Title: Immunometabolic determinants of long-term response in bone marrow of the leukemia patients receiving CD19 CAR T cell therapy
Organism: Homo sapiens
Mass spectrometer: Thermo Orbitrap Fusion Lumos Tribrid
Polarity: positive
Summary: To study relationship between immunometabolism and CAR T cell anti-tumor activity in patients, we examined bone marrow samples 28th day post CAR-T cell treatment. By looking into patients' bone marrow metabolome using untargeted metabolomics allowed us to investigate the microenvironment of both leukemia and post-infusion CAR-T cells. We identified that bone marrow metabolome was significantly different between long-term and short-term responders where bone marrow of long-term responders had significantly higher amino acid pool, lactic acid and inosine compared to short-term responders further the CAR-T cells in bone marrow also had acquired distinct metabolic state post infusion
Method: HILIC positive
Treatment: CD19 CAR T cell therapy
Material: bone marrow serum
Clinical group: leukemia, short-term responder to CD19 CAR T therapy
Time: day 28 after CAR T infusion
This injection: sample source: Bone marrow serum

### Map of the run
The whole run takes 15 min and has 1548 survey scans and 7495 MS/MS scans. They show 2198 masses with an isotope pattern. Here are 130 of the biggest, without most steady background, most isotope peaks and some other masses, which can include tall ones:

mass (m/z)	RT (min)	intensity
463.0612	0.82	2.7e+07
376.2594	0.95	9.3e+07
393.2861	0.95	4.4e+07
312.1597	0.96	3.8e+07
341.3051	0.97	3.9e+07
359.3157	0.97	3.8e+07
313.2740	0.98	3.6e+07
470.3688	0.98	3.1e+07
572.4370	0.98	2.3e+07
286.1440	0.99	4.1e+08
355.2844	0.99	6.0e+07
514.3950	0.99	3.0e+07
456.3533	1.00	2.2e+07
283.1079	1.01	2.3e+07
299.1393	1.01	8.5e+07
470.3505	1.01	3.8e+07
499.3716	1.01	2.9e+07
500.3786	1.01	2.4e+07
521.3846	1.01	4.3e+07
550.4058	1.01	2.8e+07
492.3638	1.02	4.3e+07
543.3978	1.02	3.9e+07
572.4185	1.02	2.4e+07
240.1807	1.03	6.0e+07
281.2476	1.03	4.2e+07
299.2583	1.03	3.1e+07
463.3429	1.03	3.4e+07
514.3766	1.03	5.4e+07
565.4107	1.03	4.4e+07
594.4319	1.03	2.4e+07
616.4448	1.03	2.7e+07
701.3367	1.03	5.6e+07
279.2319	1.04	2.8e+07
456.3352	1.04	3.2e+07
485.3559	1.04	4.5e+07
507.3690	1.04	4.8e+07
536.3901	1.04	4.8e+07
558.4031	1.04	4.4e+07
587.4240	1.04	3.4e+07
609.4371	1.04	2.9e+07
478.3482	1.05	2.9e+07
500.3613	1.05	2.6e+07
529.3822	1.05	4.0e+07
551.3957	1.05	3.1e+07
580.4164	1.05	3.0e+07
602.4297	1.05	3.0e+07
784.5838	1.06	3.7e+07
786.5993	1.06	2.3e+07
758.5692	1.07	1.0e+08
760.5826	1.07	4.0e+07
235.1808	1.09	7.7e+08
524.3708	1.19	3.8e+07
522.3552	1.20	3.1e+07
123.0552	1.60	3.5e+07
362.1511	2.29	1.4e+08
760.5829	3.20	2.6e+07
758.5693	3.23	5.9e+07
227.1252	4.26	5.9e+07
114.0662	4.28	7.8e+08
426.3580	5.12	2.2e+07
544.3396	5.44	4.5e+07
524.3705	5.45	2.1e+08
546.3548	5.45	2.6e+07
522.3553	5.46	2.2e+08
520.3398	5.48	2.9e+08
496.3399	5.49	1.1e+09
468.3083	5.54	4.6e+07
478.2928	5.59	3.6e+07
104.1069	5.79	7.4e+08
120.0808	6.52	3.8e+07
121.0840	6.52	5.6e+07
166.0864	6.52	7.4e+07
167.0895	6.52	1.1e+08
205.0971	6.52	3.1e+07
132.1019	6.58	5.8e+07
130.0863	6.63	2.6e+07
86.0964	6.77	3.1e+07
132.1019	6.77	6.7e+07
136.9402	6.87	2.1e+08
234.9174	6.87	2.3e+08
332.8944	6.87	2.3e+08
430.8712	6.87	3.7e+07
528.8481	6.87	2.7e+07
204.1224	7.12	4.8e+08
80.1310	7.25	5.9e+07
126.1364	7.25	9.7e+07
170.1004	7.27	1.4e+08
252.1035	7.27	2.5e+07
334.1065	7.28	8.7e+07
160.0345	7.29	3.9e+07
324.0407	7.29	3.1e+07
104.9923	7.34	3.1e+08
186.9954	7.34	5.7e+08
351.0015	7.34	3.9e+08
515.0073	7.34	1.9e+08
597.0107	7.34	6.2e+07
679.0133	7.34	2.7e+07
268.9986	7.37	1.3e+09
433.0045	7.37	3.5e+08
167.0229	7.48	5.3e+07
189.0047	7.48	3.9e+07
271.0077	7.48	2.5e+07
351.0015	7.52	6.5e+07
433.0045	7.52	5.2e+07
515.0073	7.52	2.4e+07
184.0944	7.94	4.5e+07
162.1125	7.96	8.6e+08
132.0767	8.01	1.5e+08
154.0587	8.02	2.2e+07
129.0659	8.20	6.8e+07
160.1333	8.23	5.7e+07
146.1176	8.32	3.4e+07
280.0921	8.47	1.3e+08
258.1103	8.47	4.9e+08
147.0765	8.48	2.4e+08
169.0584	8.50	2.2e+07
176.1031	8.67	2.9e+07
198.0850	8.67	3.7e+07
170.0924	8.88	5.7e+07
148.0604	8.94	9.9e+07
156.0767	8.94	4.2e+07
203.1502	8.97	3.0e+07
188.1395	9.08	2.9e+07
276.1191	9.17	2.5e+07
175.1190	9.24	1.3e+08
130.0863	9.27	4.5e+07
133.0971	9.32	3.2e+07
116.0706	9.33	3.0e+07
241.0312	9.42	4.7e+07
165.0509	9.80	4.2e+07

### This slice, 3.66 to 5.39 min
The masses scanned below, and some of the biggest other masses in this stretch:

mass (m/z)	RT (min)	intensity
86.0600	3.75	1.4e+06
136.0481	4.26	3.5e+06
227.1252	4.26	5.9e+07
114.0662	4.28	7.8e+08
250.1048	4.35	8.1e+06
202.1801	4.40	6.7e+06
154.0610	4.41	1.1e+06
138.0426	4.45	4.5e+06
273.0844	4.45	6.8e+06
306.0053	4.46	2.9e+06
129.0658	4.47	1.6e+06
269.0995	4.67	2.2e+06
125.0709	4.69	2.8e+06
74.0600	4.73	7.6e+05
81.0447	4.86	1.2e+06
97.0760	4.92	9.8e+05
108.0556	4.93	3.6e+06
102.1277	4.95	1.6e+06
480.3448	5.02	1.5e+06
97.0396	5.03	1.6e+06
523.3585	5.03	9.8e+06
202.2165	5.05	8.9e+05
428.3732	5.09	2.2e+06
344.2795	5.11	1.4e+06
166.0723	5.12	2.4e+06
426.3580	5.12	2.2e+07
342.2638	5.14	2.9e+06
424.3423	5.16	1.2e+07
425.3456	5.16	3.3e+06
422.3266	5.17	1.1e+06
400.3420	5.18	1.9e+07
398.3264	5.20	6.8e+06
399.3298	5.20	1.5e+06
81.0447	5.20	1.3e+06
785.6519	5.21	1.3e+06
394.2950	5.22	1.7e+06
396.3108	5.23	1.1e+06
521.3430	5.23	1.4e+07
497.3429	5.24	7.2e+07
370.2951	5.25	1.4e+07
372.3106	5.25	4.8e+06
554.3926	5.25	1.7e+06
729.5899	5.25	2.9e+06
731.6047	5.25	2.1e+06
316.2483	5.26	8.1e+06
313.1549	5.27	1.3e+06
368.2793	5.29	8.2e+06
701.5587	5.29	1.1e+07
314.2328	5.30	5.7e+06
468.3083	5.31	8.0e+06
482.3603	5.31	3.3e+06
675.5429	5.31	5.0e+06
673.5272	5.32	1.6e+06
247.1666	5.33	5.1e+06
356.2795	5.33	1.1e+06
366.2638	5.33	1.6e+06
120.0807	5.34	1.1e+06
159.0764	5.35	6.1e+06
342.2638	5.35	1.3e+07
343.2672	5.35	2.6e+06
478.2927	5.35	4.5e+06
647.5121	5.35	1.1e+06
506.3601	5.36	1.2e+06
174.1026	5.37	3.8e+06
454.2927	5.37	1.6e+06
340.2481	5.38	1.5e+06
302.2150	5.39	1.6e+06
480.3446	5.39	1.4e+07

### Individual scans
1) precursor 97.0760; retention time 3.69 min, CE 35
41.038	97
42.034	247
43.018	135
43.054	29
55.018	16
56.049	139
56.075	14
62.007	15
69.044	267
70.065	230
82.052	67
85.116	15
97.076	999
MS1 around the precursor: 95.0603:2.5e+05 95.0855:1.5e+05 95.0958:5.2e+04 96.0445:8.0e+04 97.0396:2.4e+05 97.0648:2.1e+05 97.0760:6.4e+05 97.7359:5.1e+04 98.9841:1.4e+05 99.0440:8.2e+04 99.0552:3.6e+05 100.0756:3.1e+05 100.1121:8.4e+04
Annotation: The ion is C5H9N2+. This scan alone may not settle the call.
Fragment ions:
  m/z 41.038 C3H5+ (loss of C2H4N2)
  m/z 42.034 C2H4N+ (loss of C3H5N)
  m/z 43.054 C3H7+ (loss of C2H2N2)
  m/z 56.049 C3H6N+ (loss of C2H3N)
  m/z 69.044 C3H5N2+ (loss of C2H4)
  m/z 70.065 C4H8N+ (loss of HCN)
  m/z 97.076 C5H9N2+ (precursor)

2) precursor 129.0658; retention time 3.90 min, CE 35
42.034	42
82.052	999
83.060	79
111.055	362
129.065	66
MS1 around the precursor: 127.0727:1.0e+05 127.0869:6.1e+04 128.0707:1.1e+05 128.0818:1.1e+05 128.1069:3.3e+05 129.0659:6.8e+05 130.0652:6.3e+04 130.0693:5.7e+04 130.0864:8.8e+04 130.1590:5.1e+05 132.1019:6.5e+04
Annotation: C5H9N2O2+; most likely C5H8N2O2 as [M+H]+. No structure assigned.
Candidates for C5H8N2O2 [M+H]+, with the chance of each:
  0.36 2-(1H-imidazol-5-yl)ethane-1,1-diol, OC(O)Cc1cnc[nH]1
  0.12 2-(1H-imidazol-2-yl)ethane-1,1-diol, OC(O)Cc1ncc[nH]1
  0.06 1-(1H-imidazol-2-yl)ethane-1,2-diol, OCC(O)c1ncc[nH]1
  0.46 something else
Fragment ions:
  m/z 42.034 C2H4N+ (loss of C3H5NO2)
  m/z 83.060 C4H7N2+ (loss of CH2O2)
  m/z 111.055 C5H7N2O+ (loss of H2O)
  m/z 129.065 C5H9N2O2+ (precursor)

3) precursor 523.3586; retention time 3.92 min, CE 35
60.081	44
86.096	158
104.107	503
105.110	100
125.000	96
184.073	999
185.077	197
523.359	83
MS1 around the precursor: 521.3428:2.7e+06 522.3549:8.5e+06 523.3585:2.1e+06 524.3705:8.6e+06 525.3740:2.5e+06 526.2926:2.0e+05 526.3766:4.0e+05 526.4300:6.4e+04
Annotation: The ion is C26H53NO7P+. Likely class: Glycerophospholipids. What was isolated is the M+1 isotope of that ion.

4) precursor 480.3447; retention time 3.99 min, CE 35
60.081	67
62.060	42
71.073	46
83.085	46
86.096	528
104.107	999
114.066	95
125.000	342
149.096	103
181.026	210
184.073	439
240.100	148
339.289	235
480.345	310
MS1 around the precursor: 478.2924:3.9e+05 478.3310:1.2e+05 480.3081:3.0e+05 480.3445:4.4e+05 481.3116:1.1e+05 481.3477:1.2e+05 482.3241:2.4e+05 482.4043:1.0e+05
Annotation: C24H51NO6P+; most likely C24H50NO6P as [M+H]+. No structure assigned. Likely class: Glycerophospholipids.
Fragment ions:
  m/z 60.081 C3H10N+
  m/z 62.060 C2H8NO+
  m/z 83.085 C6H11+
  m/z 86.096 C5H12N+
  m/z 104.107 C5H14NO+
  m/z 125.000 C2H6O4P+
  m/z 149.096 C10H13O+
  m/z 181.026 C5H10O5P+
  m/z 184.073 C5H15NO4P+
  m/z 240.100 C8H19NO5P+
  m/z 339.289 C21H39O3+
  m/z 480.345 C24H51NO6P+ (precursor)

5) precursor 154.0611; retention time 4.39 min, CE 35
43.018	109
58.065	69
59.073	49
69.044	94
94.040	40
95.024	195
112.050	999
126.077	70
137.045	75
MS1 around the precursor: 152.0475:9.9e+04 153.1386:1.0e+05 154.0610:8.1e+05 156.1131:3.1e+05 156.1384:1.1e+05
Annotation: C6H8N3O2+; most likely C6H7N3O2 as [M+H]+. No structure assigned.
Candidates for C6H7N3O2 [M+H]+, with the chance of each:
  0.37 N-(2-oxo-1H-pyrimidin-6-yl)acetamide, CC(=O)Nc1ccnc(=O)[nH]1
  0.63 something else
Fragment ions:
  m/z 43.018 C2H3O+
  m/z 58.065 C3H8N+ (loss of C3N2O2)
  m/z 69.044 C3H5N2+ (loss of C3H3NO2)
  m/z 94.040 C4H4N3+ (loss of C2H4O2)
  m/z 95.024 C4H3N2O+ (loss of C2H5NO)
  m/z 112.050 C4H6N3O+ (loss of C2H2O)

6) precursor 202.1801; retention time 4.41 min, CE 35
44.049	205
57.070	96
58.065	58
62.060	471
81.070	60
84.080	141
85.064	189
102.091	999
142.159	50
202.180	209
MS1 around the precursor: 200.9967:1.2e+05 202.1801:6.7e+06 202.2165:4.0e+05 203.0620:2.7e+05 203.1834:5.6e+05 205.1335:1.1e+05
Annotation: Level 2: 4-Hydroxy-1-(2-hydroxyethyl)-2,2,6,6-tetramethylpiperidine | C11H23NO2 | [M+H]+ | CC1(C)CC(O)CC(C)(C)N1CCO.
Fragment ions:
  m/z 44.049 C2H6N+
  m/z 57.070 C4H9+
  m/z 58.065 C3H8N+
  m/z 62.060 C2H8NO+
  m/z 81.070 C6H9+
  m/z 84.080 C5H10N+ tetrahydropyridinium (piperidine type)
  m/z 85.064 C5H9O+
  m/z 102.091 C5H12NO+
  m/z 202.180 C11H24NO2+ (precursor)

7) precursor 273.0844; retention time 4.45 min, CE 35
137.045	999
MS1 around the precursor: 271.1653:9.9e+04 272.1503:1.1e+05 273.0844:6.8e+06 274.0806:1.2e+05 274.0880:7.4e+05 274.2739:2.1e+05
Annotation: The ion is C10H9N8O2+. Likely class: Imidazopyrimidines.
Fragment ions:
  m/z 137.045 C5H5N4O+

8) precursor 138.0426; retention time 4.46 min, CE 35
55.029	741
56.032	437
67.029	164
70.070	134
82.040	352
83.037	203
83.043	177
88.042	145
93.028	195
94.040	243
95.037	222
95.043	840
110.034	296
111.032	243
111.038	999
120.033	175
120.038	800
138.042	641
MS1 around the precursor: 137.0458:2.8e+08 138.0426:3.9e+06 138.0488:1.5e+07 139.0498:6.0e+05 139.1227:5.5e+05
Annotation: Fragments with one fitting formula: 94.040 C4H4N3+, 82.040 C3H4N3+, 67.029 C3H3N2+, 55.029 C2H3N2+. Formula: undetermined. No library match. The spectrum may be mixed.

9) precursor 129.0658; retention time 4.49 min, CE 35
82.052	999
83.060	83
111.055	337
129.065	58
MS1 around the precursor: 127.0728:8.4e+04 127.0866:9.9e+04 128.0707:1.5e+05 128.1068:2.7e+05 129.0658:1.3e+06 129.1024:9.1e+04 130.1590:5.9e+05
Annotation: C5H9N2O2+; most likely C5H8N2O2 as [M+H]+. No structure assigned.
Candidates for C5H8N2O2 [M+H]+, with the chance of each:
  0.36 2-(1H-imidazol-5-yl)ethane-1,1-diol, OC(O)Cc1cnc[nH]1
  0.12 2-(1H-imidazol-2-yl)ethane-1,1-diol, OC(O)Cc1ncc[nH]1
  0.06 1-(1H-imidazol-2-yl)ethane-1,2-diol, OCC(O)c1ncc[nH]1
  0.46 something else
Fragment ions:
  m/z 83.060 C4H7N2+ (loss of CH2O2)
  m/z 111.055 C5H7N2O+ (loss of H2O)
  m/z 129.065 C5H9N2O2+ (precursor)

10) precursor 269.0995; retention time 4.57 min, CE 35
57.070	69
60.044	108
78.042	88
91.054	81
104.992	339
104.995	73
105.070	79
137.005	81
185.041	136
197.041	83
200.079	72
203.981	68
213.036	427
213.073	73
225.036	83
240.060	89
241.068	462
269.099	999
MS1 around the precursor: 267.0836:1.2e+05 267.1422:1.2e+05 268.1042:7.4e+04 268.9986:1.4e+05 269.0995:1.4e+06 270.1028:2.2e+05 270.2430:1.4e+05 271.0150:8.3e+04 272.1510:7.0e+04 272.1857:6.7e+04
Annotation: Likely 2,4-Diethyl-thioxanthen-9-one, CCc1cc(CC)c2sc3ccccc3c(=O)c2c1 or a close isomer (C17H16OS, [M+H]+).
Candidates for C17H16OS [M+H]+, with the chance of each:
  0.44 2,4-Diethyl-thioxanthen-9-one, CCc1cc(CC)c2sc3ccccc3c(=O)c2c1
  0.56 something else
Fragment ions:
  m/z 57.070 C4H9+
  m/z 91.054 C7H7+
  m/z 105.070 C8H9+
  m/z 137.005 C7H5OS+
  m/z 185.041 C12H9S+ (loss of C5H8O)
  m/z 197.041 C13H9S+ (loss of C4H8O)
  m/z 213.036 C13H9OS+ (loss of C4H8)
  m/z 213.073 C14H13S+ (loss of C3H4O)
  m/z 225.036 C14H9OS+ (loss of C3H8)
  m/z 240.060 C15H12OS+•
  m/z 241.068 C15H13OS+ (loss of C2H4)
  m/z 269.099 C17H17OS+ (precursor)

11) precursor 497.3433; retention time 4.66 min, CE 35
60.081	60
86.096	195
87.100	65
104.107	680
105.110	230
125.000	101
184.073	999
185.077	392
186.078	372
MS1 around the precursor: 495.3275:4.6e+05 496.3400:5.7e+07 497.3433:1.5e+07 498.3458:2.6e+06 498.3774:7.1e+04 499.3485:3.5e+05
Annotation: The ion is C24H51NO7P+. What was isolated is the M+1 isotope of that ion.

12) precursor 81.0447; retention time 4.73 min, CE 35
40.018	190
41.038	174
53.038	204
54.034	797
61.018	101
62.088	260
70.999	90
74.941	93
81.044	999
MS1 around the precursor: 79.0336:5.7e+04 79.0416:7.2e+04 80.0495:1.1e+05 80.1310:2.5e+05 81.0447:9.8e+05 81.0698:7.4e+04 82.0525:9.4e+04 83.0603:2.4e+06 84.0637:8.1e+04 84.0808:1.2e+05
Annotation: The ion is C4H5N2+. Possibly formed in the source.
Fragment ions:
  m/z 40.018 C2H2N+ (loss of C2H3N)
  m/z 41.038 C3H5+ (loss of CN2)
  m/z 54.034 C3H4N+ (loss of HCN)
  m/z 81.044 C4H5N2+ (precursor)

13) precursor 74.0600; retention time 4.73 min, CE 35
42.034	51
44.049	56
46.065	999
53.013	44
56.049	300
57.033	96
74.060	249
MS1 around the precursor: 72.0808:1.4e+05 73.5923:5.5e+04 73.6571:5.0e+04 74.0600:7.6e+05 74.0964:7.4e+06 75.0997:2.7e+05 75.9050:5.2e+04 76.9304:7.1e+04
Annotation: C3H8NO+; most likely C3H7NO as [M+H]+. No structure assigned. Likely class: Carboxylic acids and derivatives. The spectrum may be mixed.
Candidates for C3H7NO [M+H]+, with the chance of each:
  0.40 Dimethylformamide, CN(C)C=O
  0.03 N-Methylacetamide, CNC(C)=O
  0.57 something else
Fragment ions:
  m/z 42.034 C2H4N+ (loss of CH4O)
  m/z 44.049 C2H6N+ (loss of CH2O)
  m/z 46.065 C2H8N+ (loss of CO)
  m/z 56.049 C3H6N+ (loss of H2O)
  m/z 57.033 C3H5O+ (loss of NH3)
  m/z 74.060 C3H8NO+ (precursor)

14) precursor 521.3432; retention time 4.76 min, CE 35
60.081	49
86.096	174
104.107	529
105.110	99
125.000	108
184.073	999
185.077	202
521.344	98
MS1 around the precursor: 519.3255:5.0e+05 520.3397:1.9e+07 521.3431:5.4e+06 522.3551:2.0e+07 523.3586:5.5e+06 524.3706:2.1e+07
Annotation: Likely the lipid LPC 18:2 (C26H50NO7P, [M+H]+). What was isolated is the M+1 isotope of that ion.

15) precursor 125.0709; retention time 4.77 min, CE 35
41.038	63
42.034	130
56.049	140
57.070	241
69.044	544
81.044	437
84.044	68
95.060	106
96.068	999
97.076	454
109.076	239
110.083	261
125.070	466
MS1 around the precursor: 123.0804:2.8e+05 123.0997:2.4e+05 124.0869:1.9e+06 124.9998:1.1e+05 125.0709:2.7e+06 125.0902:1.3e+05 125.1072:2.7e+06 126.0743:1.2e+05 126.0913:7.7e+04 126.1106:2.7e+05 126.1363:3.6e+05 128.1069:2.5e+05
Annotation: C6H9N2O+; most likely C6H8N2O as [M+H]+. No structure assigned. Likely class: Azoles.
Candidates for C6H8N2O [M+H]+, with the chance of each:
  0.32 2-(3-methylimidazol-4-yl)acetaldehyde, Cn1cncc1CC=O
  0.19 Cn1cnc(CC=O)c1
  0.03 4-methylpyrazine-1-carbaldehyde, CN1C=CN(C=O)C=C1
  0.46 something else
Fragment ions:
  m/z 41.038 C3H5+ (loss of C3H4N2O)
  m/z 42.034 C2H4N+ (loss of C4H5NO)
  m/z 56.049 C3H6N+ (loss of C3H3NO)
  m/z 57.070 C4H9+ (loss of C2N2O)
  m/z 69.044 C3H5N2+ (loss of C3H4O)
  m/z 81.044 C4H5N2+ (loss of C2H4O)
  m/z 84.044 C4H6NO+ (loss of C2H3N)
  m/z 95.060 C5H7N2+ (loss of CH2O)
  m/z 97.076 C5H9N2+ (loss of CO)
  m/z 125.070 C6H9N2O+ (precursor)

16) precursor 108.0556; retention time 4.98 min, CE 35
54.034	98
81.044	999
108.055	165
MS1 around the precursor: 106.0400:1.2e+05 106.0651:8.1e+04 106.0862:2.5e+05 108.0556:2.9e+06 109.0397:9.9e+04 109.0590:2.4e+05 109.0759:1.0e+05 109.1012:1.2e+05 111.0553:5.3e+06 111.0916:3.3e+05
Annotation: C5H6N3+; most likely C5H5N3 as [M+H]+. No structure assigned.
Candidates for C5H5N3 [M+H]+, with the chance of each:
  0.41 2-(1H-imidazol-5-yl)acetonitrile, N#CCc1cnc[nH]1
  0.59 something else
Fragment ions:
  m/z 54.034 C3H4N+ (loss of C2H2N2)
  m/z 81.044 C4H5N2+ (loss of HCN)
  m/z 108.055 C5H6N3+ (precursor)

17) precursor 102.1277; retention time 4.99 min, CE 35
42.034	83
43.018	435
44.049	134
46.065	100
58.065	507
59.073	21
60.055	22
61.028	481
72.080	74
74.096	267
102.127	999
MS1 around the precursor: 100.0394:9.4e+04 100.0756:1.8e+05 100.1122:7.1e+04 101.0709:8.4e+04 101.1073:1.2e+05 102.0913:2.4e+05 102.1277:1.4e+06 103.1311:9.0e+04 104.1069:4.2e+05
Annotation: C6H16N+; most likely C6H15N as [M+H]+. No structure assigned.
Candidates for C6H15N [M+H]+, with the chance of each:
  0.62 Triethylamine, CCN(CC)CC
  0.38 something else
Fragment ions:
  m/z 44.049 C2H6N+ (loss of C4H10)
  m/z 46.065 C2H8N+ (loss of C4H8)
  m/z 58.065 C3H8N+ (loss of C3H8)
  m/z 72.080 C4H10N+ (loss of C2H6)
  m/z 74.096 C4H12N+ (loss of C2H4)
  m/z 102.127 C6H16N+ (precursor)

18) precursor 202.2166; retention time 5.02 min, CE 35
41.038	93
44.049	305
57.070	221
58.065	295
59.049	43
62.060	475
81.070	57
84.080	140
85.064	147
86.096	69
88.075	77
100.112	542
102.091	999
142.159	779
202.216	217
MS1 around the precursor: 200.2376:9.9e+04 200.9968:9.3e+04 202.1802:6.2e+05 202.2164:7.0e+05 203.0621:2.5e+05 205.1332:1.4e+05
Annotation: Ion formula probably C12H28NO+.
Fragment ions:
  m/z 41.038 C3H5+
  m/z 44.049 C2H6N+
  m/z 57.070 C4H9+
  m/z 58.065 C3H8N+
  m/z 59.049 C3H7O+
  m/z 62.060 C2H8NO+
  m/z 81.070 C6H9+
  m/z 84.080 C5H10N+
  m/z 85.064 C5H9O+
  m/z 86.096 C5H12N+
  m/z 88.075 C4H10NO+
  m/z 100.112 C6H14N+
  m/z 102.091 C5H12NO+
  m/z 142.159 C9H20N+ (loss of C3H8O)
  m/z 202.216 C12H28NO+ (precursor)

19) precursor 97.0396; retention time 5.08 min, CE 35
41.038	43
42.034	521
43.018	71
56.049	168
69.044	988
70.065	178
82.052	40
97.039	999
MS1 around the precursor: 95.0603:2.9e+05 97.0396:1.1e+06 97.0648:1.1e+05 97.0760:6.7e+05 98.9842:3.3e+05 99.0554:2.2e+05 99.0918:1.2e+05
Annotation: C4H5N2O+; most likely C4H4N2O as [M+H]+. No structure assigned.
Fragment ions:
  m/z 41.038 C3H5+ (loss of CN2O)
  m/z 42.034 C2H4N+ (loss of C2HNO)
  m/z 43.018 C2H3O+ (loss of C2H2N2)
  m/z 69.044 C3H5N2+ (loss of CO)
  m/z 97.039 C4H5N2O+ (precursor)

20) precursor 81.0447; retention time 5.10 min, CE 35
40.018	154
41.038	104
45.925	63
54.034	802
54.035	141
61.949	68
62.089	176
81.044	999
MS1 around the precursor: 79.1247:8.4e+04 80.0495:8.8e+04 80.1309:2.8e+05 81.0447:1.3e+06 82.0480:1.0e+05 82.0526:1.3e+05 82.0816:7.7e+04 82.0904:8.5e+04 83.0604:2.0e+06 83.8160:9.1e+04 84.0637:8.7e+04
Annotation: The ion is C4H5N2+. Possibly formed in the source.
Fragment ions:
  m/z 40.018 C2H2N+ (loss of C2H3N)
  m/z 41.038 C3H5+ (loss of CN2)
  m/z 54.034 C3H4N+ (loss of HCN)
  m/z 81.044 C4H5N2+ (precursor)

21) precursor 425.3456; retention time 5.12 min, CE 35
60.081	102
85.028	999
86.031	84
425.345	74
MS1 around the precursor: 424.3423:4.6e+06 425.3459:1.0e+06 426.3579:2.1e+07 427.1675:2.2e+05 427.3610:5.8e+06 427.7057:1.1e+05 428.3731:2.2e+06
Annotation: The ion is C25H46NO4+. Likely class: Fatty Acyls. What was isolated is the M+1 isotope of that ion.

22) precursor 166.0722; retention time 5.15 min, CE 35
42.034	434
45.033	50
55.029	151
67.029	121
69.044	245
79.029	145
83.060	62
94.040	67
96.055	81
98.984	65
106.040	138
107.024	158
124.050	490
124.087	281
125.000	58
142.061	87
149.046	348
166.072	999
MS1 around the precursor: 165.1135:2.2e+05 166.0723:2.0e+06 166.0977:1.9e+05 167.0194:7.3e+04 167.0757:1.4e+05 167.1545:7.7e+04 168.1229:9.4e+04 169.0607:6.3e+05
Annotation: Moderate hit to 7-MeG, Cn1cnc2[nH]c(N)nc(=O)c21; C6H7N5O as [M+H]+. The formula is firmer than the structure.
Fragment ions:
  m/z 42.034 C2H4N+
  m/z 55.029 C2H3N2+
  m/z 67.029 C3H3N2+ (loss of C3H5N3O)
  m/z 69.044 C3H5N2+ (loss of C3H3N3O)
  m/z 79.029 C4H3N2+ (loss of C2H5N3O)
  m/z 94.040 C4H4N3+ (loss of C2H4N2O)
  m/z 96.055 C4H6N3+ (loss of C2H2N2O)
  m/z 106.040 C5H4N3+ (loss of CH4N2O)
  m/z 107.024 C5H3N2O+ (loss of CH5N3)
  m/z 124.050 C5H6N3O+ (loss of CH2N2)
  m/z 149.046 C6H5N4O+ (loss of NH3)
  m/z 166.072 C6H8N5O+ (precursor)

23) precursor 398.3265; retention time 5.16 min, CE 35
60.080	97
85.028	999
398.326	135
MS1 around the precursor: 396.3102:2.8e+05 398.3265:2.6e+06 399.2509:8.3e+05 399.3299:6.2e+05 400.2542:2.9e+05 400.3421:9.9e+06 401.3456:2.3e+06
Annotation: Level 3: CAR 16:1 | C23H43NO4 | [M+H]+.
Fragment ions:
  m/z 60.080 C3H10N+
  m/z 85.028 C4H5O2+
  m/z 398.326 C23H44NO4+ (precursor)

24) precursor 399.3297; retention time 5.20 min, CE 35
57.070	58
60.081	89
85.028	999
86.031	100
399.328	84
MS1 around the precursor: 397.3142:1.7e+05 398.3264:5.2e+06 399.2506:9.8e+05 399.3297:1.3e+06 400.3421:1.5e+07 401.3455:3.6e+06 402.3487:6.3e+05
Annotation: The ion is C23H44NO4+. What was isolated is the M+1 isotope of that ion.

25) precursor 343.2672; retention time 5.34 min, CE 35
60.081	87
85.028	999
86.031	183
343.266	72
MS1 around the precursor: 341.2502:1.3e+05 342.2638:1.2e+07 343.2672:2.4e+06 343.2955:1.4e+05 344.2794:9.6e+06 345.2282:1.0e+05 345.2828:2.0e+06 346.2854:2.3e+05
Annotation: The ion is C19H36NO4+. Likely class: Fatty Acyls. What was isolated is the M+1 isotope of that ion.

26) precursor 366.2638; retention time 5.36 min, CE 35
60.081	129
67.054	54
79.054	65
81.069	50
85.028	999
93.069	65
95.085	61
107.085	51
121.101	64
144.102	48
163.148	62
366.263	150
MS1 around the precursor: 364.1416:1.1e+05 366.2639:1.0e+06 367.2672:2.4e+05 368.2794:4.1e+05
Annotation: Tentatively the lipid CAR 14:3 (C21H35NO4, [M+H]+).
Fragment ions:
  m/z 60.081 C3H10N+
  m/z 67.054 C5H7+
  m/z 79.054 C6H7+
  m/z 81.069 C6H9+
  m/z 85.028 C4H5O2+
  m/z 93.069 C7H9+
  m/z 95.085 C7H11+
  m/z 107.085 C8H11+
  m/z 121.101 C9H13+
  m/z 144.102 C7H14NO2+
  m/z 163.148 C12H19+
  m/z 366.263 C21H36NO4+ (precursor)

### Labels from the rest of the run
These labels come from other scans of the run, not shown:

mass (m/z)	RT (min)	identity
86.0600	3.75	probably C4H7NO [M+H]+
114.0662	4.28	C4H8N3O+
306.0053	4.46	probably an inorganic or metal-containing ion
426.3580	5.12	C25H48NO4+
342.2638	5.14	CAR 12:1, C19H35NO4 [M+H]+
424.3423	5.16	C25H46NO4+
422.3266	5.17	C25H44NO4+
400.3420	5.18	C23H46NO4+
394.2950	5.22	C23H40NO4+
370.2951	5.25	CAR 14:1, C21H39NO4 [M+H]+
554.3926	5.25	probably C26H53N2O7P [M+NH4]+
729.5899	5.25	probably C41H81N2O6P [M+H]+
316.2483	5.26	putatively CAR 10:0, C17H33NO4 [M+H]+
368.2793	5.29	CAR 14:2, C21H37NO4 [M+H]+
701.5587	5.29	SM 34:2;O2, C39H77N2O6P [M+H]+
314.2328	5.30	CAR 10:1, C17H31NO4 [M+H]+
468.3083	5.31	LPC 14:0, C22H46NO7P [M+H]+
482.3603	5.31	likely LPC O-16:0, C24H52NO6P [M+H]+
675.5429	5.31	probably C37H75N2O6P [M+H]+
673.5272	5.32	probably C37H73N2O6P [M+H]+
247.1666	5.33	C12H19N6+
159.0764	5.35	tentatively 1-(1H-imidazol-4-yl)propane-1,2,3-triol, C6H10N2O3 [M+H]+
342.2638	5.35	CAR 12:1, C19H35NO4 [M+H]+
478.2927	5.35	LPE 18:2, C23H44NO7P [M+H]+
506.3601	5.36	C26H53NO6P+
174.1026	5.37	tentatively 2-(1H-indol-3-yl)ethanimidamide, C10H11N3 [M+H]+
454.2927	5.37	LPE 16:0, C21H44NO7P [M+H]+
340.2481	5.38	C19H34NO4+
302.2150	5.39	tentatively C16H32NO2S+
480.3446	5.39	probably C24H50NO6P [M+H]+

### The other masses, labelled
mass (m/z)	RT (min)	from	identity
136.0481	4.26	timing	probably [M+Na]+ of the molecule that gives 114.0662 (C4H7N3O)
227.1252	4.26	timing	probably [2M+H]+ of the molecule that gives 114.0662 (C4H7N3O)
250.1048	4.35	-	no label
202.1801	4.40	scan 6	putatively 4-Hydroxy-1-(2-hydroxyethyl)-2,2,6,6-tetramethylpiperidine, C11H23NO2 [M+H]+, usually a lab contaminant
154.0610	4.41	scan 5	probably C6H7N3O2 [M+H]+
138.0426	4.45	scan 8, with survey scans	probably an isotope peak of 137.0458
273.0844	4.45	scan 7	C10H9N8O2+
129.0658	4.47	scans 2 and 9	probably C5H8N2O2 [M+H]+
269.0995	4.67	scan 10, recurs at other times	likely 2,4-Diethyl-thioxanthen-9-one or an isomer, C17H16OS [M+H]+, usually a lab contaminant (perhaps background, or a peak's tail)
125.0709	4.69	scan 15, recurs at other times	probably C6H8N2O [M+H]+ (perhaps background, or a peak's tail)
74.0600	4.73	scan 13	probably C3H7NO [M+H]+ (the spectrum may be mixed)
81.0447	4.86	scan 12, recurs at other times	C4H5N2+ (perhaps background, or a peak's tail)
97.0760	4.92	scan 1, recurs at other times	probably C5H9N2+ (perhaps background, or a peak's tail)
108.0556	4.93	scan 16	probably C5H5N3 [M+H]+
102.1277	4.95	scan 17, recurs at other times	probably C6H15N [M+H]+ (perhaps background, or a peak's tail)
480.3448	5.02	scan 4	probably C24H50NO6P [M+H]+
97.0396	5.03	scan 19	probably C4H4N2O [M+H]+
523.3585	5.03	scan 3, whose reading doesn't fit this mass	no label
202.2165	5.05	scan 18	tentatively C12H28NO+
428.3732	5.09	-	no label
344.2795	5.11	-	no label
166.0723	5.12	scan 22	tentatively 7-MeG or an isomer, C6H7N5O [M+H]+
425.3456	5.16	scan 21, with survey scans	probably an isotope peak of 424.3423
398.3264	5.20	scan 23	CAR 16:1, C23H43NO4 [M+H]+
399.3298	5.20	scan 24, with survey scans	probably an isotope peak of 398.3264
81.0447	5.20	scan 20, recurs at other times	C4H5N2+ (perhaps background, or a peak's tail)
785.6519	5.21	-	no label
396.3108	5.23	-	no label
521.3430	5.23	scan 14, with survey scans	probably an isotope peak of 520.3396
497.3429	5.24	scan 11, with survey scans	probably an isotope peak of 496.3397
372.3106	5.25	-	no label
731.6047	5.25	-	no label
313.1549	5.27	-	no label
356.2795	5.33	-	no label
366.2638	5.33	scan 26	tentatively CAR 14:3, C21H35NO4 [M+H]+
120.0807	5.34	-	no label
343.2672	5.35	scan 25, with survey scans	probably an isotope peak of 342.2638
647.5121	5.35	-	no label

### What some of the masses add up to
- At 4.28 min, 3 masses probably come from one molecule, C4H7N3O: 114.0662 [M+H]+, 136.0481 [M+Na]+ and 227.1252 [2M+H]+.